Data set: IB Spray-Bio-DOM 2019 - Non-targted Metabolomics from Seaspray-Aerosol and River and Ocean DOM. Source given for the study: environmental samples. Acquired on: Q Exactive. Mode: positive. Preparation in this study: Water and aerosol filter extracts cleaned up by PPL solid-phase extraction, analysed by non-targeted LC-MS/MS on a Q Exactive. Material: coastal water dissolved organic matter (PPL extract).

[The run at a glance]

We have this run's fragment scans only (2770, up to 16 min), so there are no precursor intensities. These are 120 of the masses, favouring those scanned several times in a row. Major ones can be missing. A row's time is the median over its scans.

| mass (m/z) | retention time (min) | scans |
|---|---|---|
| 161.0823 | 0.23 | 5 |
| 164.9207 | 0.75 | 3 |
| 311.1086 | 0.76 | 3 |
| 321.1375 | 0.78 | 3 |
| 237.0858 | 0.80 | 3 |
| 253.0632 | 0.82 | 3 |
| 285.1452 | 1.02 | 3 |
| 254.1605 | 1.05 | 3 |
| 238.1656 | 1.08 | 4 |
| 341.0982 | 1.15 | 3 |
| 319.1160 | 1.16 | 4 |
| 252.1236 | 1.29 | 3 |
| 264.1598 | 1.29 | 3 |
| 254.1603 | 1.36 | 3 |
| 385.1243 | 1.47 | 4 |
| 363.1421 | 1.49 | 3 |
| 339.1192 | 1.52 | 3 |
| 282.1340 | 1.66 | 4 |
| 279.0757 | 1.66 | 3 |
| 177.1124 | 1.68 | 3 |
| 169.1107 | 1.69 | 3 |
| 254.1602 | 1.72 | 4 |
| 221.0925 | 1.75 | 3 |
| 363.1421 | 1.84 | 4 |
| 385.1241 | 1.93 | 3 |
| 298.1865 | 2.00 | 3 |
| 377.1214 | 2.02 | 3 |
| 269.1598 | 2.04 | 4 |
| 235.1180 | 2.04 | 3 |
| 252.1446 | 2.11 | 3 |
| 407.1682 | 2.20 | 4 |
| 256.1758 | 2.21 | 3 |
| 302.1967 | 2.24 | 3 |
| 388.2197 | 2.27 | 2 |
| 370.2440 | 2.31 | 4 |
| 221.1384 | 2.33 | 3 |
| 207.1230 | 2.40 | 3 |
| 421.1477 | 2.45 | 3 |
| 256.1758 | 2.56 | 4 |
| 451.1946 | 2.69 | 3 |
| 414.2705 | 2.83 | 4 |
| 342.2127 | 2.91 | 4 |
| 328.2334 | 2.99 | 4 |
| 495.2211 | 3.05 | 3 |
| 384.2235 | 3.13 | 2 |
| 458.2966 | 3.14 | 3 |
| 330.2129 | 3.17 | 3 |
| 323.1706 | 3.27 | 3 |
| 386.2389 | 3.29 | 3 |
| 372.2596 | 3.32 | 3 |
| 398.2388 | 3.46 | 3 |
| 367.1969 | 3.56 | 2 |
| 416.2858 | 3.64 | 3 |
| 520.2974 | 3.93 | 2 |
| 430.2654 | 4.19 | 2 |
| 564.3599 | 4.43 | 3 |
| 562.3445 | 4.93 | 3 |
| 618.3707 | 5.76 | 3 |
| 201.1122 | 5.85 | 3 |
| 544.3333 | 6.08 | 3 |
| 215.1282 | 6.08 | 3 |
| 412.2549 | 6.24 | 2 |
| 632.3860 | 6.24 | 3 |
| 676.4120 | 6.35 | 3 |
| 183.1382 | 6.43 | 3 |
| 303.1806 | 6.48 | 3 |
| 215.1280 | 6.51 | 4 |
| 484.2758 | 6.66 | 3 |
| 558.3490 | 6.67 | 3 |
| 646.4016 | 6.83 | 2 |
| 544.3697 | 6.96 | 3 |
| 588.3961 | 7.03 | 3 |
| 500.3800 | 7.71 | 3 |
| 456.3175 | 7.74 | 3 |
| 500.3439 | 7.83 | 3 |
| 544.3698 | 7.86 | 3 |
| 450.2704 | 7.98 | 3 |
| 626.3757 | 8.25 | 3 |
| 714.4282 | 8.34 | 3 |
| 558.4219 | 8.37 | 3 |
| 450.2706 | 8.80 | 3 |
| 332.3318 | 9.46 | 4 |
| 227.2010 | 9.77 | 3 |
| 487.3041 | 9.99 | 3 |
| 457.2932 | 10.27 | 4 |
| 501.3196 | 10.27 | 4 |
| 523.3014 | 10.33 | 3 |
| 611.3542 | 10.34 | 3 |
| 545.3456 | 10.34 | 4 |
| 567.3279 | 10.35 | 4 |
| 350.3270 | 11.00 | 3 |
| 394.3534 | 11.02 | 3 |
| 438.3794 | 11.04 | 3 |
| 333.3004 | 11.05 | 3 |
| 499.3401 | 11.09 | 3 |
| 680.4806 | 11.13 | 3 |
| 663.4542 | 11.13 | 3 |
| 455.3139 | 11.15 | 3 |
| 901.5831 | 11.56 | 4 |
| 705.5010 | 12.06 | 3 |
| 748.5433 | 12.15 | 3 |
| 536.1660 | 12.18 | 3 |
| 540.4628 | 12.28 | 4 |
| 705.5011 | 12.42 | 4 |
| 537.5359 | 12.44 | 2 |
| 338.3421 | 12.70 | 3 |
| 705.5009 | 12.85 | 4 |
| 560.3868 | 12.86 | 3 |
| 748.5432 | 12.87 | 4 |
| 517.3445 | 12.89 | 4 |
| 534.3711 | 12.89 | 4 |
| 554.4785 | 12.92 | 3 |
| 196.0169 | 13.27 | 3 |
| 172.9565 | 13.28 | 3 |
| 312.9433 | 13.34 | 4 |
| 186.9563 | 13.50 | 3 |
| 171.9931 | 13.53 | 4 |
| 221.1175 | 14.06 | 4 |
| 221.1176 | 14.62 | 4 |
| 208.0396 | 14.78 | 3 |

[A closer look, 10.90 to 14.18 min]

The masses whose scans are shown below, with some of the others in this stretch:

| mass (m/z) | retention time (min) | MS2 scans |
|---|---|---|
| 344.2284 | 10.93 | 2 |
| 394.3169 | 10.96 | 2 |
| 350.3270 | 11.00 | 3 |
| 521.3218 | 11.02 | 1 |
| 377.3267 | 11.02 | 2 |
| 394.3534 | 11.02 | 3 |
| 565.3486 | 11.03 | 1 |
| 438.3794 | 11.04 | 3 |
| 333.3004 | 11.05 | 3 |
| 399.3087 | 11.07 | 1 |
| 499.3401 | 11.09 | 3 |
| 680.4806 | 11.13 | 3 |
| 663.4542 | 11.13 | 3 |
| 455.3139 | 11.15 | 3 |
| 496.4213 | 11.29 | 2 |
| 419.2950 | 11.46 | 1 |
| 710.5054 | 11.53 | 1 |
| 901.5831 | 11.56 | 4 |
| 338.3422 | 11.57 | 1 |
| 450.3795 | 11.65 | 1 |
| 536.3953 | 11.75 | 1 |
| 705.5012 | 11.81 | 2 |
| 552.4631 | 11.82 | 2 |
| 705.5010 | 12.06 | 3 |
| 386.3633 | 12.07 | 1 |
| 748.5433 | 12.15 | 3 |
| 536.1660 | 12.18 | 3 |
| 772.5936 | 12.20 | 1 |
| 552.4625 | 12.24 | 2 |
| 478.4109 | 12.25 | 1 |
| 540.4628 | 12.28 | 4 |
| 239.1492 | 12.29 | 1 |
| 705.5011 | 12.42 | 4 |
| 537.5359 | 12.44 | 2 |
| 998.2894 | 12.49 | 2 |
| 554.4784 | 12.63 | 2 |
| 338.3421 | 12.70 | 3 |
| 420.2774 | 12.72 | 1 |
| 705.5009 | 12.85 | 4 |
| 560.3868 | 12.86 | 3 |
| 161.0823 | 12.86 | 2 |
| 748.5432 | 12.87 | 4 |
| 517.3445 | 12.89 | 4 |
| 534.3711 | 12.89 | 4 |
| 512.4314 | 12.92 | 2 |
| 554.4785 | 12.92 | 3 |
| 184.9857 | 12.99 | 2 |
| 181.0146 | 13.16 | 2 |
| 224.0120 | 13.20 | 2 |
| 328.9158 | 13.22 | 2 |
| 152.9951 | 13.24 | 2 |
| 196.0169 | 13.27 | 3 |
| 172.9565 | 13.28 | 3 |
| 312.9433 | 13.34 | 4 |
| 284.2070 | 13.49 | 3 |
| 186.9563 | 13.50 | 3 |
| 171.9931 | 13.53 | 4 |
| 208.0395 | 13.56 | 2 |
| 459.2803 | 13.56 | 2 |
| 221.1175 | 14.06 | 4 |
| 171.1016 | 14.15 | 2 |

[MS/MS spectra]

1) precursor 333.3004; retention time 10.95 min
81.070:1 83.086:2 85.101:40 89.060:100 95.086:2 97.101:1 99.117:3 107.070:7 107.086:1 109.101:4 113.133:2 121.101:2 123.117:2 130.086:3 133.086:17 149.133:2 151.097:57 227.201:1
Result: The ion is C19H41O4+. Class: Organooxygen compounds.
Peak formulas, by exact mass: 85.101 = C6H13+; 107.070 = C4H11O3+; 109.101 = C8H13+; 151.097 = C6H15O4+

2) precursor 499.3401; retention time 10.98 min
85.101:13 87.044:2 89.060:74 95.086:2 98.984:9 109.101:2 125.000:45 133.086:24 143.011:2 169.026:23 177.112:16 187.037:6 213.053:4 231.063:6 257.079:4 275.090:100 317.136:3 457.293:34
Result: Ion C24H52O8P+, likely [M+H]+ of C24H51O8P; structure open. Class: Organic phosphoric acids and derivatives.
Peak formulas, by exact mass: 85.101 = C6H13+; 89.060 = C4H9O2+; 98.984 = H4O4P+; 125.000 = C2H6O4P+; 169.026 = C4H10O5P+; 187.037 = C4H12O6P+; 213.053 = C6H14O6P+; 231.063 = C6H16O7P+; 257.079 = C8H18O7P+; 275.090 = C8H20O8P+; 457.293 = C21H46O8P+
Possible structures for C24H51O8P [M+H]+ (probability): CCCCCCCCCCCCCCCCOCCOCCOCCOCCOP(=O)(O)O (0.23); none of these (0.77)

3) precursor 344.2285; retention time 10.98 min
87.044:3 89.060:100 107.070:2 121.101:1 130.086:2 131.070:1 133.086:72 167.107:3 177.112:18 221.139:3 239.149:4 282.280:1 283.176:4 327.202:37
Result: heptaethylene glycol, OCCOCCOCCOCCOCCOCCOCCO or a close isomer (C14H30O8, [M+NH4]+). Class: Organooxygen compounds.
Peak formulas, by exact mass: 89.060 = C4H9O2+; 327.202 = C14H31O8+
Possible structures for C14H30O8 [M+NH4]+ (probability): heptaethylene glycol, OCCOCCOCCOCCOCCOCCOCCO (0.48); none of these (0.52)

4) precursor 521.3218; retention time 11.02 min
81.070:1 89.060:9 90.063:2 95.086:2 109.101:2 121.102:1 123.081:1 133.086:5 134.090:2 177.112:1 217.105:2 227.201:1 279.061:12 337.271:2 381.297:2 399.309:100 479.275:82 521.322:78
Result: Comes out with scan 2, and together they fit one molecule, C24H51O8P, as [M+H]+ there and [M+Na]+ here. That would make the ion C24H51NaO8P+.
Peak formulas, by exact mass: 89.060 = C4H9O2+; 279.061 = C8H17NaO7P+; 399.309 = C21H44NaO5+; 479.275 = C21H45NaO8P+; 521.322 = C24H51NaO8P+ (precursor)

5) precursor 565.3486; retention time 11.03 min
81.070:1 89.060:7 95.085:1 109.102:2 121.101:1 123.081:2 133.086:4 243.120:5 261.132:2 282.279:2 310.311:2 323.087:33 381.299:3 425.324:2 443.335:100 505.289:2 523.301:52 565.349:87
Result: Ion C26H55NaO9P+, likely [M+Na]+ of C26H55O9P; structure open. Class: Organic phosphoric acids and derivatives. This ion alone may not settle the call.
Peak formulas, by exact mass: 89.060 = C4H9O2+; 243.120 = C10H20NaO5+; 323.087 = C10H21NaO8P+; 443.335 = C23H48NaO6+; 523.301 = C23H49NaO9P+; 565.349 = C26H55NaO9P+ (precursor)

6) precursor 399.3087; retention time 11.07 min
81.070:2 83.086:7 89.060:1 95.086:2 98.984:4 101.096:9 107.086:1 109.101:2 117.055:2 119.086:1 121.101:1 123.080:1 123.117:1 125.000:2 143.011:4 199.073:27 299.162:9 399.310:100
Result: The ion is C21H44NaO5+. This ion alone may not settle the call.

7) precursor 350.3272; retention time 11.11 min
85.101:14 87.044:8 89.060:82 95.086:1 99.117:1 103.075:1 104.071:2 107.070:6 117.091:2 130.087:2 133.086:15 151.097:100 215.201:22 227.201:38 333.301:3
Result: [M+NH4]+ of C19H40O4; a weak lead is 2-[2-(2-tridecoxyethoxy)ethoxy]ethanol, CCCCCCCCCCCCCOCCOCCOCCO or something close to it.
Peak formulas, by exact mass: 85.101 = C6H13+; 87.044 = C4H7O2+; 107.070 = C4H11O3+; 151.097 = C6H15O4+

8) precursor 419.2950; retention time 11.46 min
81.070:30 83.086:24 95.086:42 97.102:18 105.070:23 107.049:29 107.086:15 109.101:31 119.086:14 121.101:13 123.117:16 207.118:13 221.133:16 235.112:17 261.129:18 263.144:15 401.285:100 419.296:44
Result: The ion is C29H39O2+.
Peak formulas, by exact mass: 81.070 = C6H9+; 83.086 = C6H11+; 95.086 = C7H11+; 97.102 = C7H13+; 105.070 = C8H9+; 107.049 = C7H7O+; 107.086 = C8H11+; 109.101 = C8H13+; 119.086 = C9H11+; 121.101 = C9H13+; 123.117 = C9H15+; 207.118 = C16H15+; 221.133 = C17H17+; 235.112 = C17H15O+; 261.129 = C19H17O+; 263.144 = C19H19O+; 401.285 = C29H37O+; 419.296 = C29H39O2+ (precursor)

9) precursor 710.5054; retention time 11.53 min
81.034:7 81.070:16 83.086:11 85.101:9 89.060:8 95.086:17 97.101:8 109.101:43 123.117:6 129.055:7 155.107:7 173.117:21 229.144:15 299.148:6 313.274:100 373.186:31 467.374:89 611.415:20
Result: Tentative composition C36H72NO12+. This spectrum alone may not be enough to confirm it.
Peak formulas, by exact mass: 81.034 = C5H5O+; 81.070 = C6H9+; 83.086 = C6H11+; 85.101 = C6H13+; 89.060 = C4H9O2+; 95.086 = C7H11+; 97.101 = C7H13+; 109.101 = C8H13+; 123.117 = C9H15+; 129.055 = C6H9O3+; 155.107 = C9H15O2+; 173.117 = C9H17O3+; 229.144 = C12H21O4+; 313.274 = C19H37O3+; 373.186 = C18H29O8+; 611.415 = C34H59O9+

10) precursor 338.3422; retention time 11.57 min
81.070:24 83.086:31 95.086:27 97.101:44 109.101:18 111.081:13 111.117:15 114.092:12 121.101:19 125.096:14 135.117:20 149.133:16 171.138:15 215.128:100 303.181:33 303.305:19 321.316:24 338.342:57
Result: Ion C22H44NO+, likely [M+H]+ of C22H43NO; structure open.
Peak formulas, by exact mass: 81.070 = C6H9+; 83.086 = C6H11+; 95.086 = C7H11+; 97.101 = C7H13+; 109.101 = C8H13+; 111.081 = C7H11O+; 111.117 = C8H15+; 114.092 = C6H12NO+; 121.101 = C9H13+; 125.096 = C8H13O+; 135.117 = C10H15+; 149.133 = C11H17+; 303.305 = C22H39+; 321.316 = C22H41O+; 338.342 = C22H44NO+ (precursor)

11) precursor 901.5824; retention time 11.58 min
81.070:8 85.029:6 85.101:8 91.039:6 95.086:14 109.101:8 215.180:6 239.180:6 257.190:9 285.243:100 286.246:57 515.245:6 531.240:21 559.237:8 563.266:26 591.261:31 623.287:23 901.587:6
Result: Ion C56H77N4O6+, likely [M+H]+ of C56H76N4O6; structure open. This scan alone may not settle the call.
Peak formulas, by exact mass: 81.070 = C6H9+; 85.029 = C4H5O2+; 85.101 = C6H13+; 91.039 = C3H7O3+; 95.086 = C7H11+; 109.101 = C8H13+; 215.180 = C16H23+; 239.180 = C18H23+; 257.190 = C18H25O+; 285.243 = C17H33O3+; 531.240 = C33H31N4O3+; 563.266 = C34H35N4O4+; 591.261 = C35H35N4O5+; 623.287 = C36H39N4O6+; 901.587 = C56H77N4O6+ (precursor)

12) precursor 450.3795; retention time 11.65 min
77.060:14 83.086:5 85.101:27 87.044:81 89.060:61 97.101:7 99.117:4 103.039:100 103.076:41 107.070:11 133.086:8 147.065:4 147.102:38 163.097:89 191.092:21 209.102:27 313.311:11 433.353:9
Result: Ion C24H52NO6+, likely [M+NH4]+ of C24H48O6; structure open.
Peak formulas, by exact mass: 77.060 = C3H9O2+; 83.086 = C6H11+; 85.101 = C6H13+; 87.044 = C4H7O2+; 97.101 = C7H13+; 103.039 = C4H7O3+; 103.076 = C5H11O2+; 107.070 = C4H11O3+; 147.065 = C6H11O4+; 147.102 = C7H15O3+; 163.097 = C7H15O4+; 191.092 = C8H15O5+; 209.102 = C8H17O6+; 313.311 = C20H41O2+; 433.353 = C24H49O6+
Possible structures for C24H48O6 [M+NH4]+ (probability): 2-[2-[2-(2-hexadecoxyethoxy)ethoxy]ethoxy]acetic acid, CCCCCCCCCCCCCCCCOCCOCCOCCOCC(=O)O (0.28); CCCCCCCCCCCCCCCCOC(=O)COCCOCCOCCO (in silico) (0.04); none of these (0.68)

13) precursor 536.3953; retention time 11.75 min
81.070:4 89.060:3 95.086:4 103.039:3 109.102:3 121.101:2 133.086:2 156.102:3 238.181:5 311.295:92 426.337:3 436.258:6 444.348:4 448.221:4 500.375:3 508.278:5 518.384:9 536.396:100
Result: Tentative composition C31H54NO6+.
Peak formulas, by exact mass: 95.086 = C7H11+; 238.181 = C14H24NO2+; 311.295 = C20H39O2+; 444.348 = C28H46NO3+; 518.384 = C31H52NO5+; 536.396 = C31H54NO6+ (precursor)

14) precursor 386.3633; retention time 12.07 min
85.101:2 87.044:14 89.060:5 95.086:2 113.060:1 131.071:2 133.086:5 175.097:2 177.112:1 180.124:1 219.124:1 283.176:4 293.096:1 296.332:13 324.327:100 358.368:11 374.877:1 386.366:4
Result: Ion C23H48NO3+, likely [M+H]+ of C23H47NO3; structure open.
Peak formulas, by exact mass: 87.044 = C4H7O2+; 296.332 = C20H42N+; 324.327 = C21H42NO+; 358.368 = C22H48NO2+; 386.366 = C23H48NO3+ (precursor)
Possible structures for C23H47NO3 [M+H]+ (probability): CCCCCCCCCCCCCCCCCCN(C=O)CCOCCO (in silico) (0.16); none of these (0.84)

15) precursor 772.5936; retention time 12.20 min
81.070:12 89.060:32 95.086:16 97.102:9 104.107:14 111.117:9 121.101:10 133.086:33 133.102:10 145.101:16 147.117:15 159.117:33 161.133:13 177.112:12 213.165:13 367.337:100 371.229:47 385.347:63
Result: Fragments with one fitting formula: 161.133 C12H17+, 159.117 C12H15+, 147.117 C11H15+, 145.101 C11H13+, 121.101 C9H13+, 111.117 C8H15+, 104.107 C5H14NO+, 97.102 C7H13+, 95.086 C7H11+, 89.060 C4H9O2+, 81.070 C6H9+.

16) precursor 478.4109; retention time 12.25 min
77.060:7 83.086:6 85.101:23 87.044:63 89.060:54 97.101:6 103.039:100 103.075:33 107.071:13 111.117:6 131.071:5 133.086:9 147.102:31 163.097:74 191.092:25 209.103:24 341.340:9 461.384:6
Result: Ion C26H56NO6+, likely [M+NH4]+ of C26H52O6; structure open.
Peak formulas, by exact mass: 77.060 = C3H9O2+; 83.086 = C6H11+; 85.101 = C6H13+; 87.044 = C4H7O2+; 97.101 = C7H13+; 103.039 = C4H7O3+; 103.075 = C5H11O2+; 107.071 = C4H11O3+; 111.117 = C8H15+; 131.071 = C6H11O3+; 147.102 = C7H15O3+; 163.097 = C7H15O4+; 191.092 = C8H15O5+; 209.103 = C8H17O6+; 461.384 = C26H53O6+
Possible structures for C26H52O6 [M+NH4]+ (probability): 2-[2-[2-(2-octadecoxyethoxy)ethoxy]ethoxy]acetic acid, CCCCCCCCCCCCCCCCCCOCCOCCOCCOCC(=O)O (0.23); none of these (0.77)

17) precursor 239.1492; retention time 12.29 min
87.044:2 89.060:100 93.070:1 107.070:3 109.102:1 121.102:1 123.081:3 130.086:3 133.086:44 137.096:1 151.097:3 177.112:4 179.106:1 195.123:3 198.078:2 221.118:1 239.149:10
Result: [M+H]+ of C10H22O6; probably pentaethylene glycol, OCCOCCOCCOCCOCCO or a near isomer.
Peak formulas, by exact mass: 89.060 = C4H9O2+; 239.149 = C10H23O6+ (precursor)
Possible structures for C10H22O6 [M+H]+ (probability): pentaethylene glycol, OCCOCCOCCOCCOCCO (0.45); none of these (0.55)

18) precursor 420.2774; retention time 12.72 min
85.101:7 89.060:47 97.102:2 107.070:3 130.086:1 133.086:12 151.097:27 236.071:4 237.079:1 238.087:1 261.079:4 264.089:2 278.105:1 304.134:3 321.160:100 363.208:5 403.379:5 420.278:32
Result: Formula candidates: C21H42NO5S+, score 0.70. Top candidate: [M+H]+ of C21H41NO5S. Assuming C21H42NO5S+: fragment formulas: 151.097 C6H15O4+, 85.101 C6H13+.

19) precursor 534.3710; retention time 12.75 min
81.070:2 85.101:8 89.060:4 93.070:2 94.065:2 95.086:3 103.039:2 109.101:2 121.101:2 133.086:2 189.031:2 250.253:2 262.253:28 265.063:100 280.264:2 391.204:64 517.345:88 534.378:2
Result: Tentative composition C31H53NO4P+.
Peak formulas, by exact mass: 85.101 = C6H13+; 262.253 = C18H32N+; 265.063 = C13H14O4P+; 391.204 = C22H32O4P+; 517.345 = C31H50O4P+

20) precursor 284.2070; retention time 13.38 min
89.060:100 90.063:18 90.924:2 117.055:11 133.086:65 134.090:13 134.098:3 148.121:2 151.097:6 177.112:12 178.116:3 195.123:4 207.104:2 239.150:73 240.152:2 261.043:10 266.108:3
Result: [M+NH4]+ of C12H26O6; best candidate, uncertain: 3,6,9,12,15-Pentaoxaheptadecan-1-ol, CCOCCOCCOCCOCCOCCO.
Peak formulas, by exact mass: 89.060 = C4H9O2+; 117.055 = C5H9O3+; 151.097 = C6H15O4+; 239.150 = C10H23O6+
Possible structures for C12H26O6 [M+NH4]+ (probability): 3,6,9,12,15-Pentaoxaheptadecan-1-ol, CCOCCOCCOCCOCCOCCO (0.54); none of these (0.46)

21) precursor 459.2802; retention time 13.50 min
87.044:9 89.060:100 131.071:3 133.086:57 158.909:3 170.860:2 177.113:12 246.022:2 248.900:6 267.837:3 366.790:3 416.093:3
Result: [M+H]+ of C20H42O11; probably decaethylene glycol, OCCOCCOCCOCCOCCOCCOCCOCCOCCOCCO or a near isomer. Class: Organooxygen compounds.
Peak formulas, by exact mass: 87.044 = C4H7O2+; 89.060 = C4H9O2+
Possible structures for C20H42O11 [M+H]+ (probability): decaethylene glycol, OCCOCCOCCOCCOCCOCCOCCOCCOCCOCCO (0.45); none of these (0.55)

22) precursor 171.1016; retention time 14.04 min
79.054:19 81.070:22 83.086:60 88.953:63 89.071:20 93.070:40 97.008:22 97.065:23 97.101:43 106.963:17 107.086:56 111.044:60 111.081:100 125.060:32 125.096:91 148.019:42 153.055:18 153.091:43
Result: Ion C9H15O3+, likely [M+H]+ of C9H14O3; structure open.
Peak formulas, by exact mass: 79.054 = C6H7+; 81.070 = C6H9+; 83.086 = C6H11+; 93.070 = C7H9+; 97.065 = C6H9O+; 97.101 = C7H13+; 107.086 = C8H11+; 111.044 = C6H7O2+; 111.081 = C7H11O+; 125.060 = C7H9O2+; 125.096 = C8H13O+; 153.091 = C9H13O2+

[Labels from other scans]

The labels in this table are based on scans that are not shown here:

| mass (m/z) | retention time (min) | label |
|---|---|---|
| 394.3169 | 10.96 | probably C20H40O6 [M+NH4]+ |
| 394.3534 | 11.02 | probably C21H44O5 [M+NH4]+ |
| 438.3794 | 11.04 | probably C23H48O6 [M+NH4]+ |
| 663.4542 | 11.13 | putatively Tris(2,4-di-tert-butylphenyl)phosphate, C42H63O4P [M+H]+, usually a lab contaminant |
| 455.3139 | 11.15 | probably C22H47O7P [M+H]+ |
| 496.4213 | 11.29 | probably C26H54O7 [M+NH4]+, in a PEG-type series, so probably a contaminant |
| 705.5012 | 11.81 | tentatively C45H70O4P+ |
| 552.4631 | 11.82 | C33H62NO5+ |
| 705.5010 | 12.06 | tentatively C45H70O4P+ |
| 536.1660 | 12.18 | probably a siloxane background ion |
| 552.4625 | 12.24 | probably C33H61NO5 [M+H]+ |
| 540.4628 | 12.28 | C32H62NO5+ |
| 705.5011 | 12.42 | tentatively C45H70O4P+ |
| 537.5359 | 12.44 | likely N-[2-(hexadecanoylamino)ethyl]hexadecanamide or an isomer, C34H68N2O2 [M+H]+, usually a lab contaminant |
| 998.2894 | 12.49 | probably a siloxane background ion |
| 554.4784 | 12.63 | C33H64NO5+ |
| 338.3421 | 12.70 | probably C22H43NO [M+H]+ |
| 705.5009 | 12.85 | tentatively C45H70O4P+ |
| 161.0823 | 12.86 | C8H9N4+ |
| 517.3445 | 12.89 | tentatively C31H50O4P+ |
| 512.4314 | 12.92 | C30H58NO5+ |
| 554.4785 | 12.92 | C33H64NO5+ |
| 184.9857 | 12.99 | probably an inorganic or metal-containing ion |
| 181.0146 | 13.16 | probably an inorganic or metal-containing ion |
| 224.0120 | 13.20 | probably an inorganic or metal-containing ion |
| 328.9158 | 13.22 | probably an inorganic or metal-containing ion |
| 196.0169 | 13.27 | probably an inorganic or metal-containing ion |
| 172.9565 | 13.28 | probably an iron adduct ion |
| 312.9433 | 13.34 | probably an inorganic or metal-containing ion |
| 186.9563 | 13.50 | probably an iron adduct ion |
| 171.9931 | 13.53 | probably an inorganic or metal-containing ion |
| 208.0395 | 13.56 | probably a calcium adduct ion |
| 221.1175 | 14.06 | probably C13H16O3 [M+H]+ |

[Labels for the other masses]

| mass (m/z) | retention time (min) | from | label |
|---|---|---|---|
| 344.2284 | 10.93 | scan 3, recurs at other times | heptaethylene glycol or an isomer, C14H30O8 [M+NH4]+, usually a lab contaminant (perhaps background, or a peak's tail) |
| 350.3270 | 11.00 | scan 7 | tentatively 2-[2-(2-tridecoxyethoxy)ethoxy]ethanol or an isomer, C19H40O4 [M+NH4]+, usually a lab contaminant |
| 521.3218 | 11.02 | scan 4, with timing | probably [M+Na]+ of the molecule that gives 499.3401 (C24H51O8P) |
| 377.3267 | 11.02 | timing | probably [M+H]+ of the molecule that gives 394.3534 (C21H44O5) |
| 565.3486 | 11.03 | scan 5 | probably C26H55O9P [M+Na]+ |
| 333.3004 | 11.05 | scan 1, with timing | probably [M+H]+ of the molecule that gives 350.3270 (tentatively 2-[2-(2-tridecoxyethoxy)ethoxy]ethanol or an isomer), usually a lab contaminant |
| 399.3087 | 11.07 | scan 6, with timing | probably [M+Na]+ of the molecule that gives 394.3534 (C21H44O5) |
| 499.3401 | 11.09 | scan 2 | probably C24H51O8P [M+H]+ |
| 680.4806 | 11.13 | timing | probably [M+NH4]+ of the molecule that gives 663.4542 (putatively Tris(2,4-di-tert-butylphenyl)phosphate), usually a lab contaminant |
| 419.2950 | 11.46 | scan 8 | C29H39O2+ |
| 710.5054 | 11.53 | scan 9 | tentatively C36H72NO12+ |
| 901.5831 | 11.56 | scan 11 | probably C56H76N4O6 [M+H]+ |
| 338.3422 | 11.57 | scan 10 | probably C22H43NO [M+H]+ |
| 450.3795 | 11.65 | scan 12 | probably C24H48O6 [M+NH4]+ |
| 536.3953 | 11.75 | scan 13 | tentatively C31H54NO6+ |
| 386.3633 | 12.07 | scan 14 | probably C23H47NO3 [M+H]+ |
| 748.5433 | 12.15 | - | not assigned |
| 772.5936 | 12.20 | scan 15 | not assigned |
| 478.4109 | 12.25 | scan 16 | probably C26H52O6 [M+NH4]+ |
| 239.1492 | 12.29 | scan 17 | likely pentaethylene glycol or an isomer, C10H22O6 [M+H]+, usually a lab contaminant |
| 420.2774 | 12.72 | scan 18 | not assigned |
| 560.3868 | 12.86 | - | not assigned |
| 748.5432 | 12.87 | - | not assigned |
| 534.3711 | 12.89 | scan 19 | tentatively C31H53NO4P+ |
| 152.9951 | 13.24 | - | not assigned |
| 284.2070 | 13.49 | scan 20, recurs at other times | tentatively 3,6,9,12,15-Pentaoxaheptadecan-1-ol, C12H26O6 [M+NH4]+, usually a lab contaminant (perhaps background, or a peak's tail) |
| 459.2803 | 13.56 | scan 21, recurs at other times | likely decaethylene glycol or an isomer, C20H42O11 [M+H]+, usually a lab contaminant (perhaps background, or a peak's tail) |
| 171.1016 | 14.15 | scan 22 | probably C9H14O3 [M+H]+ |

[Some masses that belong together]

- At 11.00 min, 2 masses probably come from one molecule, tentatively 2-[2-(2-tridecoxyethoxy)ethoxy]ethanol or an isomer (C19H40O4), usually a lab contaminant: 350.3270 [M+NH4]+ and 333.3004 [M+H]+.
- At 11.02 min, 3 masses probably come from one molecule, C21H44O5: 394.3534 [M+NH4]+, 377.3267 [M+H]+ and 399.3087 [M+Na]+.
- At 11.09 min, 2 masses probably come from one molecule, C24H51O8P: 499.3401 [M+H]+ and 521.3218 [M+Na]+.
- At 11.13 min, 2 masses probably come from one molecule, putatively Tris(2,4-di-tert-butylphenyl)phosphate (C42H63O4P), usually a lab contaminant: 663.4542 [M+H]+ and 680.4806 [M+NH4]+.